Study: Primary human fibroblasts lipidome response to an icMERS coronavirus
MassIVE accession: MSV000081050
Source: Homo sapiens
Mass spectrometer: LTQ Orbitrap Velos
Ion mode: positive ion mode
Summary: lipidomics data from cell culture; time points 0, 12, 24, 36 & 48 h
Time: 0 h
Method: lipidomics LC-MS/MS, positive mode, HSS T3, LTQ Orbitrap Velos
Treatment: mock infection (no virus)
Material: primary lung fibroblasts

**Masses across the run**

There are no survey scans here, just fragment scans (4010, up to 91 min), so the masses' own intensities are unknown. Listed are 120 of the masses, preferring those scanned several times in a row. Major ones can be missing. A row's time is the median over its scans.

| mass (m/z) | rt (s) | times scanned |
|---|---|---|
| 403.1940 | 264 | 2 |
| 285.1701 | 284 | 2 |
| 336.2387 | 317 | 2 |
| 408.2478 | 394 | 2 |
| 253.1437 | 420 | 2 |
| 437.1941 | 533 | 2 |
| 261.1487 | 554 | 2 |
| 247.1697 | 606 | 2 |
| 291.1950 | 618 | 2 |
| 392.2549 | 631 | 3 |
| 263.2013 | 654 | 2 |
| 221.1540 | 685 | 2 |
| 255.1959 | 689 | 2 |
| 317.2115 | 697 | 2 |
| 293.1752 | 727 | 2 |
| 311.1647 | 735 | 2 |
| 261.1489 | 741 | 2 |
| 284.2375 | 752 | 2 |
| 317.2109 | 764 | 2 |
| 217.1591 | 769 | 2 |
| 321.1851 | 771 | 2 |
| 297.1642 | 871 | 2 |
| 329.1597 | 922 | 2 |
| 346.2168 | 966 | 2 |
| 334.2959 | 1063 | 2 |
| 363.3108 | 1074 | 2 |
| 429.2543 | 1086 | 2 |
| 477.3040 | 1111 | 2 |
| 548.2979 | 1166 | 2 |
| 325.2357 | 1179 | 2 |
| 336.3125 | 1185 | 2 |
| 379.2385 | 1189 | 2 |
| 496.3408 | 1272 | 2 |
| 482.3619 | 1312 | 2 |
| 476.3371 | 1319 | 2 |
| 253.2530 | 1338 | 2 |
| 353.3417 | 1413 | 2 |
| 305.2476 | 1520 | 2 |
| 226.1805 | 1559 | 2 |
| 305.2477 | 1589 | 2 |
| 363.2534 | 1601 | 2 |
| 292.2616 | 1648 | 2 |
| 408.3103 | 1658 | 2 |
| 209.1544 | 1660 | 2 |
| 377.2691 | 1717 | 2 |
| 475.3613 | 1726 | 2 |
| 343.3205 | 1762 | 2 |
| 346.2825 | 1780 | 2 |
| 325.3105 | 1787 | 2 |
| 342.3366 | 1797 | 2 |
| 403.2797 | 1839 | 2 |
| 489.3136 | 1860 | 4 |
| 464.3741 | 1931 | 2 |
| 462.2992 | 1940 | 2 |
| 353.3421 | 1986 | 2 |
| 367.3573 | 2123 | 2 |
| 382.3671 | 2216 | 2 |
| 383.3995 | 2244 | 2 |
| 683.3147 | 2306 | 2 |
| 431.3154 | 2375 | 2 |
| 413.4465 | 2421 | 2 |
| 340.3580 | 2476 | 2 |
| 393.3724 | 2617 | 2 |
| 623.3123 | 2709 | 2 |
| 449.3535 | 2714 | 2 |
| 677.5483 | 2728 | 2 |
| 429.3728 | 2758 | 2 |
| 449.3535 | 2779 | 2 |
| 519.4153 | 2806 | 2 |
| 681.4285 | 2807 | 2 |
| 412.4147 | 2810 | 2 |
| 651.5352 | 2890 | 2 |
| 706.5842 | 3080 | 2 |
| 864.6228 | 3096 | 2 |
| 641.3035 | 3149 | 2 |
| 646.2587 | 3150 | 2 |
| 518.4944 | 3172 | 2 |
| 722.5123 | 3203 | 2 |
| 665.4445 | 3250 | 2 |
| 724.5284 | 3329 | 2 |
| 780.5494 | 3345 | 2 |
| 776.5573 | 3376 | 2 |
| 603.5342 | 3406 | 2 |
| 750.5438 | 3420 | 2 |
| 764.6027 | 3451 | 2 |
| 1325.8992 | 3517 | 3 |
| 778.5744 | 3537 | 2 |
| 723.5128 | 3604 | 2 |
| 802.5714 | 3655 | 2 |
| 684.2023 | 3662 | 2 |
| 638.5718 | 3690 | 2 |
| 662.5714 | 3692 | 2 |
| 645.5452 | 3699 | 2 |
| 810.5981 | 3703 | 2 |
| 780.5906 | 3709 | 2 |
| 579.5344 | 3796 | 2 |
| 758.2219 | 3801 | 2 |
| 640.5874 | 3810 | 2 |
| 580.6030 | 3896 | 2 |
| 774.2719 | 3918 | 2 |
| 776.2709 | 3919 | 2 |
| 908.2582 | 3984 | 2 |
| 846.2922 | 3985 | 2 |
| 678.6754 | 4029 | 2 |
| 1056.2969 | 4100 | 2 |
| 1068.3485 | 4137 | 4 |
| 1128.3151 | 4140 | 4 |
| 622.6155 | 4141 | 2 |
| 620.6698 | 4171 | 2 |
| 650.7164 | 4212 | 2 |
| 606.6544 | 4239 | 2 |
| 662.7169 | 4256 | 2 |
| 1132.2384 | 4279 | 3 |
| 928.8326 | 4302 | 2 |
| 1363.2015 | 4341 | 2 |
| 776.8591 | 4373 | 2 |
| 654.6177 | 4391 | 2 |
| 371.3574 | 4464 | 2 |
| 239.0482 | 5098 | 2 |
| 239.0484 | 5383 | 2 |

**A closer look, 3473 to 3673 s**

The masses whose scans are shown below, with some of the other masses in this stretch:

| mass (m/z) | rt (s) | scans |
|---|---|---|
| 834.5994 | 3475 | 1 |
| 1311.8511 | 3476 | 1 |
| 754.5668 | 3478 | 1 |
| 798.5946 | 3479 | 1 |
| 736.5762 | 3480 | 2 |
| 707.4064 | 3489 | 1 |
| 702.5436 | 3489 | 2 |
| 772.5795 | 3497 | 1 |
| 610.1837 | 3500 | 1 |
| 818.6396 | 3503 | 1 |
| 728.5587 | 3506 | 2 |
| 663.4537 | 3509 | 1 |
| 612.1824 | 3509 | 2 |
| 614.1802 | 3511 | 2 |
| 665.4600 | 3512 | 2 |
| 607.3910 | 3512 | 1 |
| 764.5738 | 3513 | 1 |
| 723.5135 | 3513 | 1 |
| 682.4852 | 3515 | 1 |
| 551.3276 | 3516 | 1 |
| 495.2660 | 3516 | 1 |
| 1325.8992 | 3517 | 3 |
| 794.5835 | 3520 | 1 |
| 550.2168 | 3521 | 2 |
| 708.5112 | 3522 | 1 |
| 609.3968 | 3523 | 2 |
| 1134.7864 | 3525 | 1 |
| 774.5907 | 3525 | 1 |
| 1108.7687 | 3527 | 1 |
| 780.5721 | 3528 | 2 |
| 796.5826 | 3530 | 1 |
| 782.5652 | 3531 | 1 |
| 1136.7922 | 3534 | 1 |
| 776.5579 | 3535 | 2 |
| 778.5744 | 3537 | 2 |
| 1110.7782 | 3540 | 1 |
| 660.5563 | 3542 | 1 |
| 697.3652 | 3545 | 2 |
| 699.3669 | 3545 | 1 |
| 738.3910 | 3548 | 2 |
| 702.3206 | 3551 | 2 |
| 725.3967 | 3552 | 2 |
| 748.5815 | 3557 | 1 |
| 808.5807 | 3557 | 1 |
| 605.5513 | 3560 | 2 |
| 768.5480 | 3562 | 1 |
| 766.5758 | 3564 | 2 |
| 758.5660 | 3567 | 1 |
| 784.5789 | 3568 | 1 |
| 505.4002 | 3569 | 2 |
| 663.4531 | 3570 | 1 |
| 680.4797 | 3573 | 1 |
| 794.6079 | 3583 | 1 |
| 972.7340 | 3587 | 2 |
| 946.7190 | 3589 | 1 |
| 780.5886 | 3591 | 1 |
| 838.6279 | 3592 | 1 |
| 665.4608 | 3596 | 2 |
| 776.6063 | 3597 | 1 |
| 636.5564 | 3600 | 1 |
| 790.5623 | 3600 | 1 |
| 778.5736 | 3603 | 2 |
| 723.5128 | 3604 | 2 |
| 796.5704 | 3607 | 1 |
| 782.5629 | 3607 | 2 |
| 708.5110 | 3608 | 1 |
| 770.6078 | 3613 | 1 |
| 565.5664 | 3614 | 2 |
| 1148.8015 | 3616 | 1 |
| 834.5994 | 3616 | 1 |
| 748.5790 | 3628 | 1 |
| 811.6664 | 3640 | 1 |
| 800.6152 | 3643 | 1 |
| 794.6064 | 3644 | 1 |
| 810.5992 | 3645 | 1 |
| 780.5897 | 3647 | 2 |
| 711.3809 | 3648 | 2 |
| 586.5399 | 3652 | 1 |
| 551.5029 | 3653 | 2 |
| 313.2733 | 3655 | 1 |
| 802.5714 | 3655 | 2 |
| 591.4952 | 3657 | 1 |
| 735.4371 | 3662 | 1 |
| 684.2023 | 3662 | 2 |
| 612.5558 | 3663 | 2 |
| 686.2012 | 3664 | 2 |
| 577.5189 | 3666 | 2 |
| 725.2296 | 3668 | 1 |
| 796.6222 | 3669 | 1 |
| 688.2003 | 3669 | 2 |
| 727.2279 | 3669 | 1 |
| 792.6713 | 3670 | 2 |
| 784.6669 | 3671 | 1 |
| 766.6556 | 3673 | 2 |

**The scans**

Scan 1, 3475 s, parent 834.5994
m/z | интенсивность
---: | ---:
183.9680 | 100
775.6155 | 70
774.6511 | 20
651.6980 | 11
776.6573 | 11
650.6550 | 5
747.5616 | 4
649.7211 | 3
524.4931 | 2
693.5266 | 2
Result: Best ion formula, uncertain: C48H85NO8P+. A better scan would help confirm this. Some main peaks are unassigned, so the spectrum may be mixed.

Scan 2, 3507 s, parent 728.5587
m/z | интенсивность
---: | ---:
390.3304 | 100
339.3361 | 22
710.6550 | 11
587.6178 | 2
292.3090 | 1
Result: Likely the lipid PE 36:1 (C41H80NO8P, [M+H-H2O]+). (p = 0.71)

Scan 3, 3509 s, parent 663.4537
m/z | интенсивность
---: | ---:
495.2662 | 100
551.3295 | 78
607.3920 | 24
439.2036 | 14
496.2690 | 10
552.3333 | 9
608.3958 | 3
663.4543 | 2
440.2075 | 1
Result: [M+H]+ of C42H63O4P; best candidate, uncertain: Tris(2,4-di-tert-butylphenyl)phosphate, CC(C)(C)c1ccc(OP(=O)(Oc2ccc(C(C)(C)C)cc2C(C)(C)C)Oc2ccc(C(C)(C)C)cc2C(C)(C)C)c(C(C)(C)C)c1. (p = 0.64).
Peak formulas, by exact mass:
- 439.2036 C26H32O4P+
- 495.2662 C30H40O4P+
- 551.3295 C34H48O4P+
- 607.3920 C38H56O4P+ (C4H8 lost)
- 663.4543 C42H64O4P+ (precursor)
Candidates for C42H63O4P [M+H]+, with the chance of each:
- Tris(2,4-di-tert-butylphenyl)phosphate, CC(C)(C)c1ccc(OP(=O)(Oc2ccc(C(C)(C)C)cc2C(C)(C)C)Oc2ccc(C(C)(C)C)cc2C(C)(C)C)c(C(C)(C)C)c1 0.64
- not listed 0.36

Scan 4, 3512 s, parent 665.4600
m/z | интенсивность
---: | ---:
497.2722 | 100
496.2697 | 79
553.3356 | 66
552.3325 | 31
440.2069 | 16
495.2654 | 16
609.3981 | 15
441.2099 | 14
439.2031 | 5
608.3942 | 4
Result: Best ion formula, uncertain: C42H64O4P+. What was isolated is the M+2 isotope of that ion.

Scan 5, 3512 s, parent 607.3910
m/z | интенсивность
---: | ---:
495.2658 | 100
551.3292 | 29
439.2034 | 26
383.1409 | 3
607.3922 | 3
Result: Likely formula C38H55O4P ([M+H]+, ion C38H56O4P+). (p = 0.88). Class: Organic phosphoric acids and derivatives.
Peak formulas, by exact mass:
- 439.2034 C26H32O4P+
- 495.2658 C30H40O4P+
- 551.3292 C34H48O4P+ (C4H8 lost)
- 607.3922 C38H56O4P+ (precursor)
Candidates for C38H55O4P [M+H]+, with the chance of each:
- CC(C)(C)c1ccc(OP(=O)(Oc2ccc(C(C)(C)C)cc2C(C)(C)C)Oc2ccc(C(C)(C)C)cc2C(C)(C)C)cc1 (in silico) 0.16
- (2-tert-butylphenyl) bis(2,4-ditert-butylphenyl) phosphate, CC(C)(C)c1ccc(OP(=O)(Oc2ccccc2C(C)(C)C)Oc2ccc(C(C)(C)C)cc2C(C)(C)C)c(C(C)(C)C)c1 0.04
- not listed 0.80

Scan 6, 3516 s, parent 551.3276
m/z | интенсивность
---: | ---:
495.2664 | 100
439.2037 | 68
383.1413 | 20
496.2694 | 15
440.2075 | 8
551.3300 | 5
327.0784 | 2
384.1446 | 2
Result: Likely formula C34H47O4P ([M+H]+, ion C34H48O4P+). (p = 0.75).
Peak formulas, by exact mass:
- 383.1413 C22H24O4P+
- 439.2037 C26H32O4P+
- 495.2664 C30H40O4P+ (C4H8 lost)
- 551.3300 C34H48O4P+ (precursor)
Candidates for C34H47O4P [M+H]+, with the chance of each:
- bis(2,4-ditert-butylphenyl) phenyl phosphate, CC(C)(C)c1ccc(OP(=O)(Oc2ccccc2)Oc2ccc(C(C)(C)C)cc2C(C)(C)C)c(C(C)(C)C)c1 0.19
- CC(C)(C)c1ccc(OP(=O)(Oc2ccc(C(C)(C)C)cc2)Oc2ccc(C(C)(C)C)cc2C(C)(C)C)cc1 (in silico) 0.03
- not listed 0.78

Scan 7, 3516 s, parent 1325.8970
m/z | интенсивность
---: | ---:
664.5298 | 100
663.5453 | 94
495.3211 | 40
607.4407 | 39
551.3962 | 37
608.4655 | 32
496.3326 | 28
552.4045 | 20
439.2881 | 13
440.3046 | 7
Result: Best ion formula, uncertain: C84H127O8P2+. Another ion of the same compound would help confirm this. Some main peaks are unassigned, so the spectrum may be mixed.

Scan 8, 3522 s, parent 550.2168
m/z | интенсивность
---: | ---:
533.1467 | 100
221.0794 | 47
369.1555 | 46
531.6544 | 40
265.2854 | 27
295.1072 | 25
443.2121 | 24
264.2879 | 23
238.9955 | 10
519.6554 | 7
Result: Reads as siloxane background ion. A better scan would help confirm this. (p = 0.93)

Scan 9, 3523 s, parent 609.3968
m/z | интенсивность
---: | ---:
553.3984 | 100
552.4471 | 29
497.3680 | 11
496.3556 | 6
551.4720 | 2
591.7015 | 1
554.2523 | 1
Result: Best ion formula, uncertain: C38H56O4P+. What was isolated is the M+2 isotope of that ion.

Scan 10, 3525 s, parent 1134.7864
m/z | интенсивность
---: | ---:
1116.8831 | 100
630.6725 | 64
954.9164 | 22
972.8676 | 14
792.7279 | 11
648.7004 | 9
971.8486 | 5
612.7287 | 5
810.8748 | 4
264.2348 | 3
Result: Best ion formula, uncertain: C60H112NO18+. A better scan would help confirm this. Some main peaks are unassigned, so the spectrum may be mixed.

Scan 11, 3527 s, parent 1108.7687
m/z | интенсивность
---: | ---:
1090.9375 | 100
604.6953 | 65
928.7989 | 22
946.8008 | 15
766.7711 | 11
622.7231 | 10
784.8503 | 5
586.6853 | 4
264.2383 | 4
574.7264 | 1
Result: Best ion formula, uncertain: C58H110NO18+. A better scan would help confirm this. Some main peaks are unassigned, so the spectrum may be mixed.

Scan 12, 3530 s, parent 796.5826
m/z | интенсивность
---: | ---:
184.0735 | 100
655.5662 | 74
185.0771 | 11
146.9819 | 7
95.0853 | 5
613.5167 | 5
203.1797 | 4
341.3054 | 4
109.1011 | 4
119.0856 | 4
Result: Composition C45H83NO8P+; not identified further. (p = 0.99).
Peak formulas, by exact mass:
- 95.0853 C7H11+
- 184.0735 C5H15NO4P+
- 203.1797 C15H23+
- 341.3054 C21H41O3+
- 613.5167 C40H69O4+
- 655.5662 C43H75O4+

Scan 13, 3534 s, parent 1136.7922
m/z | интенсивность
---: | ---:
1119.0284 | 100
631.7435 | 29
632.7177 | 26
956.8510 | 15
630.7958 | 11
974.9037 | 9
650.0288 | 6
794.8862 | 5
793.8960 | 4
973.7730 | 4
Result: Best ion formula, uncertain: C60H112NO18+. What was isolated is the M+2 isotope of that ion.

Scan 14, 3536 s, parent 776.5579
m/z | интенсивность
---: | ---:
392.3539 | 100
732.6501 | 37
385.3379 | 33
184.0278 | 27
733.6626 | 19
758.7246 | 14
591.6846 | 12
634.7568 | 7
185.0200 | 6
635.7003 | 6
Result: Composition C45H79NO7P+; not identified further. A better scan would help confirm this. (p = 0.95).
Peak formulas, by exact mass:
- 184.0278 C8H9O3P+•
- 185.0200 C4H10O6P+
- 392.3539 C25H46NO2+

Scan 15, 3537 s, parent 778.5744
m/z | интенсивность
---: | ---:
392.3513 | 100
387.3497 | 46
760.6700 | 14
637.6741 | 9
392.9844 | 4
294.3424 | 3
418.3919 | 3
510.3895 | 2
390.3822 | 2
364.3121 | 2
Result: Best ion formula, uncertain: C45H81NO7P+.
Peak formulas, by exact mass:
- 387.3497 C26H45NO+•
- 392.3513 C25H46NO2+

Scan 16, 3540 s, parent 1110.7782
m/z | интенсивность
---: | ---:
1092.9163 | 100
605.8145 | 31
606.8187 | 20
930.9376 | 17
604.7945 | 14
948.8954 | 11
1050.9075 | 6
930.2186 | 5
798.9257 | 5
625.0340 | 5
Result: Best ion formula, uncertain: C58H110NO18+. What was isolated is the M+2 isotope of that ion.

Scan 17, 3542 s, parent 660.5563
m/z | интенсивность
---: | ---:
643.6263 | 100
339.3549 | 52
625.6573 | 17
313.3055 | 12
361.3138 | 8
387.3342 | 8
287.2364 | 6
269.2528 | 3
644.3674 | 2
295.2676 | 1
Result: Composition C41H74NO5+; not identified further. A better scan would help confirm this. Some main peaks are unassigned, so the spectrum may be mixed.

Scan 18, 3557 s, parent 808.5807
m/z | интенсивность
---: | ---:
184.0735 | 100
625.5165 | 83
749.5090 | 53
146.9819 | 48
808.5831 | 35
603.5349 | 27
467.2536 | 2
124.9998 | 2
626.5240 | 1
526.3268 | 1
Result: Neutral losses: C3H9N to 749.5090. Formula: undetermined. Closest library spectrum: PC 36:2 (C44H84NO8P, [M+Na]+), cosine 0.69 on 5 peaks; too weak to name it.

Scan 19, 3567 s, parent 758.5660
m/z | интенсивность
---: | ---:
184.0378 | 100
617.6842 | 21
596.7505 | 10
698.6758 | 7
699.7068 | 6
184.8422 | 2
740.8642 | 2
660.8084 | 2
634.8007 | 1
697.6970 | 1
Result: A weak lead: PC 34:2, C42H80NO8P, [M+H]+. A better scan would help confirm this. (p = 0.69).
Peak formulas, by exact mass:
- 184.0378 C4H11NO5P+

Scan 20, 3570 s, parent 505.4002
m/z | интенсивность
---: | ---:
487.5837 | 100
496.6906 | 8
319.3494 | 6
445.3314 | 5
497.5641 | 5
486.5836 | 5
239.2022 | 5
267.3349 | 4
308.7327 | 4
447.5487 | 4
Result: Best ion formula, uncertain: C30H53N2O4+. A better scan would help confirm this. Some main peaks are unassigned, so the spectrum may be mixed.

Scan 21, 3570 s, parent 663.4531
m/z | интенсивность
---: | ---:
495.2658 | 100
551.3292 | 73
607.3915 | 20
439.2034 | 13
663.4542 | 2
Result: Likely Tris(2,4-di-tert-butylphenyl)phosphate, CC(C)(C)c1ccc(OP(=O)(Oc2ccc(C(C)(C)C)cc2C(C)(C)C)Oc2ccc(C(C)(C)C)cc2C(C)(C)C)c(C(C)(C)C)c1 (C42H63O4P, [M+H]+). (p = 0.80). Class: Organic phosphoric acids and derivatives.
Peak formulas, by exact mass:
- 439.2034 C26H32O4P+
- 495.2658 C30H40O4P+
- 551.3292 C34H48O4P+
- 607.3915 C38H56O4P+ (C4H8 lost)
- 663.4542 C42H64O4P+ (precursor)
Candidates for C42H63O4P [M+H]+, with the chance of each:
- Tris(2,4-di-tert-butylphenyl)phosphate, CC(C)(C)c1ccc(OP(=O)(Oc2ccc(C(C)(C)C)cc2C(C)(C)C)Oc2ccc(C(C)(C)C)cc2C(C)(C)C)c(C(C)(C)C)c1 0.80
- tris(3,5-ditert-butylphenyl) phosphate, CC(C)(C)c1cc(OP(=O)(Oc2cc(C(C)(C)C)cc(C(C)(C)C)c2)Oc2cc(C(C)(C)C)cc(C(C)(C)C)c2)cc(C(C)(C)C)c1 0.04
- not listed 0.16

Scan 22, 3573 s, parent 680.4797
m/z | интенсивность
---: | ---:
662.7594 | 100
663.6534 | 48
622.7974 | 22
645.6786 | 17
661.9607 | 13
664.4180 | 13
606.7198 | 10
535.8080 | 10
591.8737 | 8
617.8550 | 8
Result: Best ion formula, uncertain: C42H67NO4P+. Another ion of the same compound would help confirm this. Some main peaks are unassigned, so the spectrum may be mixed.

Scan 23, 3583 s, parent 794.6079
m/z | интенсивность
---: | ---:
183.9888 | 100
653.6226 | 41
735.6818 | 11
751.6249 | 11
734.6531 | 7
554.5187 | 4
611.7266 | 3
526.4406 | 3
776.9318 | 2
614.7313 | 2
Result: Best ion formula, uncertain: C46H85NO7P+. A better scan would help confirm this.

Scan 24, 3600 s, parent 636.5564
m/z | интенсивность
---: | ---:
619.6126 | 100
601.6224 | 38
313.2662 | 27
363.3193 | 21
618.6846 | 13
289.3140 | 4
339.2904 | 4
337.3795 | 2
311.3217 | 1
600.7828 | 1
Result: Reads as inorganic or metal-containing ion. (p = 0.80)

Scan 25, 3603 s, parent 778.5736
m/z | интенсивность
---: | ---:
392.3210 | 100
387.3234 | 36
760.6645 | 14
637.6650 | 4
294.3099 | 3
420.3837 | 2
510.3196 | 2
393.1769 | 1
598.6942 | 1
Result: Composition C45H81NO7P+; not identified further. A better scan would help confirm this. (p = 0.97).
Peak formulas, by exact mass:
- 387.3234 C26H43O2+

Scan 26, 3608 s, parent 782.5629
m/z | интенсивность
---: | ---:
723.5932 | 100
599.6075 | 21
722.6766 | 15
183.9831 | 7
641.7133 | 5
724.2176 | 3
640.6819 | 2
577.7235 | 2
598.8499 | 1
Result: Composition C42H82NNaO8P+; not identified further. A better scan would help confirm this.

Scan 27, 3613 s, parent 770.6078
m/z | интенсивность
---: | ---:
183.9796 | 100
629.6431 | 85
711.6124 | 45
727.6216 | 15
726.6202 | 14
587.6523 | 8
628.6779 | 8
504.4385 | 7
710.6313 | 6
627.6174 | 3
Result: A weak lead: PC O-36:3, C44H84NO7P, [M+H]+. A better scan would help confirm this. (p = 0.60).
Peak formulas, by exact mass:
- 587.6523 C42H83+

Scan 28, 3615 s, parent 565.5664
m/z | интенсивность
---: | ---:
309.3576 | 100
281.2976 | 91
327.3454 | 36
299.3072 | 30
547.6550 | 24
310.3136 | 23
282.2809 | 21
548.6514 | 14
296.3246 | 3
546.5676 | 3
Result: Best ion formula, uncertain: C36H73N2O2+. Some main peaks are unassigned, so the spectrum may be mixed.

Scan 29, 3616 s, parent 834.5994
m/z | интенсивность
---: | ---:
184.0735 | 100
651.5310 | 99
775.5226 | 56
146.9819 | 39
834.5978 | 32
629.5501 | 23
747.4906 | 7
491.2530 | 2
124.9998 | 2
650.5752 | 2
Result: Best ion formula, uncertain: C48H85NO8P+. The call may need more than this one scan. (p = 0.52).
Peak formulas, by exact mass:
- 184.0735 C5H15NO4P+
- 629.5501 C41H73O4+
- 775.5226 C45H76O8P+ (C3H9N lost)
- 834.5978 C48H85NO8P+ (precursor)

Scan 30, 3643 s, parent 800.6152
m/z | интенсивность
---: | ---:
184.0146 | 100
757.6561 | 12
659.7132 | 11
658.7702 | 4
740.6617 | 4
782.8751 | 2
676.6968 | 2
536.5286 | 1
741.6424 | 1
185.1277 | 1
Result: Best ion formula, uncertain: C45H87NO8P+. A better scan would help confirm this. (p = 0.76).
Peak formulas, by exact mass:
- 184.0146 C7H7NO3P+

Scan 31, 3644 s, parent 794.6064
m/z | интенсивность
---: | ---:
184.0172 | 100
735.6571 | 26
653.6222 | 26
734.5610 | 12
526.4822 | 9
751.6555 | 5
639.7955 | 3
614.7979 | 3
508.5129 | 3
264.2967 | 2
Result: Best ion formula, uncertain: C46H85NO7P+. A better scan would help confirm this.

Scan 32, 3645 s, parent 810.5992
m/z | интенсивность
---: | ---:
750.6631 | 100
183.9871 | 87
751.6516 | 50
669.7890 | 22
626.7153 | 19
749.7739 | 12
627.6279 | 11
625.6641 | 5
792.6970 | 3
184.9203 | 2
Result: Best ion formula, uncertain: C46H85NO8P+. A better scan would help confirm this. Some main peaks are unassigned, so the spectrum may be mixed.

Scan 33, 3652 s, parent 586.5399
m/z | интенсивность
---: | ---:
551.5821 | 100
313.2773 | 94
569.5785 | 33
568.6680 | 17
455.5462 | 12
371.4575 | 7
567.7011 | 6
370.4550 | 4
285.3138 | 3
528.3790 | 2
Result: Composition C35H72NO5+; not identified further. Some main peaks are unassigned, so the spectrum may be mixed.

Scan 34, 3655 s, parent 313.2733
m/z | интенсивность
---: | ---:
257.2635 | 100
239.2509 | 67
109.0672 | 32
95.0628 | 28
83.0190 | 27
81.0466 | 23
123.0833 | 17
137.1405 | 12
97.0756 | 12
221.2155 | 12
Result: Composition C19H37O3+; not identified further. A better scan would help confirm this. Some main peaks are unassigned, so the spectrum may be mixed.

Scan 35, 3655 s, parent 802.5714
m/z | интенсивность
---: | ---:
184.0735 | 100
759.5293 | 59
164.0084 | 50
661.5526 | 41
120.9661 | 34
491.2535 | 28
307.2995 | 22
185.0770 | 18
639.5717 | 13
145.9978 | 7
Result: Best ion formula, uncertain: C45H82NNaO7P+. (p = 0.88).
Peak formulas, by exact mass:
- 145.9978 C2H6NNaO3P+
- 164.0084 C2H8NNaO4P+
- 307.2995 C21H39O+
- 491.2535 C25H41NaO6P+
- 661.5526 C43H74NaO3+
- 759.5293 C43H77NaO7P+ (C2H5N lost)

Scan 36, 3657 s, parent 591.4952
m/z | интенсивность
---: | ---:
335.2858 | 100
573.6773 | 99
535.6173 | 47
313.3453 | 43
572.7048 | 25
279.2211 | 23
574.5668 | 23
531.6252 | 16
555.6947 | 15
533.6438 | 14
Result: Best ion formula, uncertain: C35H68NaO5+. A better scan would help confirm this.

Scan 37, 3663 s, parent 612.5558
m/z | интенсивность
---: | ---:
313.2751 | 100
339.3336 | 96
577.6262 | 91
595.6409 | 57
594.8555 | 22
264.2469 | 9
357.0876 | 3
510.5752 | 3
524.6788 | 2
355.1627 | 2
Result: Likely formula C37H70O5 ([M+NH4]+, ion C37H74NO5+).

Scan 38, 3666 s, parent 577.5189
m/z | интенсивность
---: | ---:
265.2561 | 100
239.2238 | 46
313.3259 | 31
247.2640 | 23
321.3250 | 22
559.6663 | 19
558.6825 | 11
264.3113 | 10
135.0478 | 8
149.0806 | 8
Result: Composition C37H69O4+; not identified further. A better scan would help confirm this. Some main peaks are unassigned, so the spectrum may be mixed.

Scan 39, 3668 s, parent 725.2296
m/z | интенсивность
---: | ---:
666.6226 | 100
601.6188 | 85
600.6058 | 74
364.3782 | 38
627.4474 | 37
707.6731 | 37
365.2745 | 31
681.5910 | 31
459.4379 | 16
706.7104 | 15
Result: Best ion formula, uncertain: C33H41O18+. Some main peaks are unassigned, so the spectrum may be mixed.

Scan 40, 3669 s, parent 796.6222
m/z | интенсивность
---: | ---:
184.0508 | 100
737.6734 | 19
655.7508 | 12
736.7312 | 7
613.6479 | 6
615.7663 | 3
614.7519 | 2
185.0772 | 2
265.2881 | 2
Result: A weak lead: PC 38:2, C46H88NO8P, [M+H-H2O]+. A better scan would help confirm this. (p = 0.61).
Peak formulas, by exact mass:
- 184.0508 C12H8O2+•

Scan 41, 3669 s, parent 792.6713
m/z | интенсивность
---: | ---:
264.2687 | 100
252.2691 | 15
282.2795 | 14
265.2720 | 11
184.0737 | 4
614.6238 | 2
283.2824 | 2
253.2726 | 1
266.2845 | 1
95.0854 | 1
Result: A weak lead: HexCer 42:2;O2, C48H91NO8, [M+H-H2O]+. (p = 0.70).
Peak formulas, by exact mass:
- 252.2691 C17H34N+
- 264.2687 C18H34N+
- 282.2795 C18H36NO+

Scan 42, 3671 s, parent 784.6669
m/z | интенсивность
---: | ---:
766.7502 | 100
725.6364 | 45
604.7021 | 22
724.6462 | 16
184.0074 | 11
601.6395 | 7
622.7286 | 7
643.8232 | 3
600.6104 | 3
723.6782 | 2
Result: Composition C46H90NO8+; not identified further. A better scan would help confirm this. Some main peaks are unassigned, so the spectrum may be mixed.

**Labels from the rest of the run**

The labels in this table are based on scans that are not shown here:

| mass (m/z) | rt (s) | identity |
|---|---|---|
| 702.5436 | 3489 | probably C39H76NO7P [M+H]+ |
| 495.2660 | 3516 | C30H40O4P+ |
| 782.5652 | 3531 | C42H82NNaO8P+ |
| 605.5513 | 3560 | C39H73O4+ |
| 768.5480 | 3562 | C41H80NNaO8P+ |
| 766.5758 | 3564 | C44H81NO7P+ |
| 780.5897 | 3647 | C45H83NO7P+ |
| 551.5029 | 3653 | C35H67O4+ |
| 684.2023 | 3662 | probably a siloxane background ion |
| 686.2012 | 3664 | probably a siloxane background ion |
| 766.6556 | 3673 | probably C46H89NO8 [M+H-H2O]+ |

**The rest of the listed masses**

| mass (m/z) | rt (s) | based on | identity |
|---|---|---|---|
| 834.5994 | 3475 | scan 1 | tentatively C48H85NO8P+ (the spectrum may be mixed) |
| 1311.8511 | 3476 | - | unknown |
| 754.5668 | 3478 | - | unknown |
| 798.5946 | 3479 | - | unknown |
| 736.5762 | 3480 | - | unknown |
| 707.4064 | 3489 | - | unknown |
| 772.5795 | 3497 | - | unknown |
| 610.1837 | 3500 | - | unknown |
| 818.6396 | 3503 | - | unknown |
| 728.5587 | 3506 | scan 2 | likely PE 36:1, C41H80NO8P [M+H-H2O]+ |
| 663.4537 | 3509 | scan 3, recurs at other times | tentatively Tris(2,4-di-tert-butylphenyl)phosphate, C42H63O4P [M+H]+, usually a lab contaminant (perhaps background, or a peak's tail) |
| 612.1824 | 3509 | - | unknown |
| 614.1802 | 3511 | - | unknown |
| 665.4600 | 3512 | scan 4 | perhaps an isotope peak of C42H64O4P+ |
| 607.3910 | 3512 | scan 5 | probably C38H55O4P [M+H]+ |
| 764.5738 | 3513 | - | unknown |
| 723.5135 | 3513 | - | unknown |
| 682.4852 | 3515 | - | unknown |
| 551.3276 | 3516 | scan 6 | probably C34H47O4P [M+H]+ |
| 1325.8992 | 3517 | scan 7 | tentatively C84H127O8P2+ (the spectrum may be mixed) |
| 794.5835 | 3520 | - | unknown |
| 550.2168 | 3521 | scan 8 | probably a siloxane background ion |
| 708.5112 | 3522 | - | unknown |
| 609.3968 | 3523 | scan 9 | perhaps an isotope peak of C38H56O4P+ |
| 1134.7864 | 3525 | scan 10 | tentatively C60H112NO18+ (the spectrum may be mixed) |
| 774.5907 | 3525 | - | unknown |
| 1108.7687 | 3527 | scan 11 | tentatively C58H110NO18+ (the spectrum may be mixed) |
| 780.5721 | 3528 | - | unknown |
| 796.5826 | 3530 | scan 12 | C45H83NO8P+ |
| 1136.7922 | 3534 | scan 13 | perhaps an isotope peak of C60H112NO18+ |
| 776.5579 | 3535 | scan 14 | probably C45H79NO7P+ |
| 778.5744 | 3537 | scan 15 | tentatively C45H81NO7P+ |
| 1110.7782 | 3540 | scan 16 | perhaps an isotope peak of C58H110NO18+ |
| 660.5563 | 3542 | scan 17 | probably C41H74NO5+ (the spectrum may be mixed) |
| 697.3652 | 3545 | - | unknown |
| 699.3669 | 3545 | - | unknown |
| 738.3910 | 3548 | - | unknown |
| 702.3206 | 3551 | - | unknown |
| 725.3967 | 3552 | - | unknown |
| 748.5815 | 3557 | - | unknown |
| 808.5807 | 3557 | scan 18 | unknown |
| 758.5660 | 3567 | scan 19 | tentatively PC 34:2, C42H80NO8P [M+H]+ |
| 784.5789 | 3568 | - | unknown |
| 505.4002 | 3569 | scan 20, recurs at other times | tentatively C30H53N2O4+ (the spectrum may be mixed) (perhaps background, or a peak's tail) |
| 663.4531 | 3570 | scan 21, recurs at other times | likely Tris(2,4-di-tert-butylphenyl)phosphate, C42H63O4P [M+H]+, usually a lab contaminant (perhaps background, or a peak's tail) |
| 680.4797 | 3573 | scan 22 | tentatively C42H67NO4P+ (the spectrum may be mixed) |
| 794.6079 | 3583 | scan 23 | tentatively C46H85NO7P+ |
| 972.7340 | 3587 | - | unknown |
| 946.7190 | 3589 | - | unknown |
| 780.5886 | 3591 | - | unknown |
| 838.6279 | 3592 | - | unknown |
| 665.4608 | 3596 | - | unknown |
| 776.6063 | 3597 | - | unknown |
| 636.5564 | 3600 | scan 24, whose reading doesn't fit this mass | unknown |
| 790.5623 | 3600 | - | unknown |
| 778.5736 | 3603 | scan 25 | probably C45H81NO7P+ |
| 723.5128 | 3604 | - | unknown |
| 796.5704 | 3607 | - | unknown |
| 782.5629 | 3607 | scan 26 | probably C42H82NNaO8P+ |
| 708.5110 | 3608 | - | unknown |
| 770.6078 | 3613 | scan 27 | tentatively PC O-36:3, C44H84NO7P [M+H]+ |
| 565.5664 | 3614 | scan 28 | tentatively C36H73N2O2+ (the spectrum may be mixed) |
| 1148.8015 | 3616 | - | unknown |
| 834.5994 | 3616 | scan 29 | tentatively C48H85NO8P+ |
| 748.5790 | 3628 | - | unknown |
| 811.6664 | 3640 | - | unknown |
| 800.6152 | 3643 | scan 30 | tentatively C45H87NO8P+ |
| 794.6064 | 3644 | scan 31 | tentatively C46H85NO7P+ |
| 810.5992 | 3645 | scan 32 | tentatively C46H85NO8P+ (the spectrum may be mixed) |
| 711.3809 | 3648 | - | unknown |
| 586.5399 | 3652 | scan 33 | probably C35H72NO5+ (the spectrum may be mixed) |
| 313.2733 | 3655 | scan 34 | probably C19H37O3+ (the spectrum may be mixed) |
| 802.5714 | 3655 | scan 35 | tentatively C45H82NNaO7P+ |
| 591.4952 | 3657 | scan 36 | tentatively C35H68NaO5+ |
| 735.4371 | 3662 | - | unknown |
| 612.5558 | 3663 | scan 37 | probably C37H70O5 [M+NH4]+ |
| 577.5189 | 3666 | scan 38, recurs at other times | probably C37H69O4+ (the spectrum may be mixed) (perhaps background, or a peak's tail) |
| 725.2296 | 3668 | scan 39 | tentatively C33H41O18+ (the spectrum may be mixed) |
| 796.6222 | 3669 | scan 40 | tentatively PC 38:2, C46H88NO8P [M+H-H2O]+ |
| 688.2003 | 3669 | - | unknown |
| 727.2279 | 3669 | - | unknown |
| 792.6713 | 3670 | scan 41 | tentatively HexCer 42:2;O2, C48H91NO8 [M+H-H2O]+ |
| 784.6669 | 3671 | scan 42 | probably C46H90NO8+ (the spectrum may be mixed) |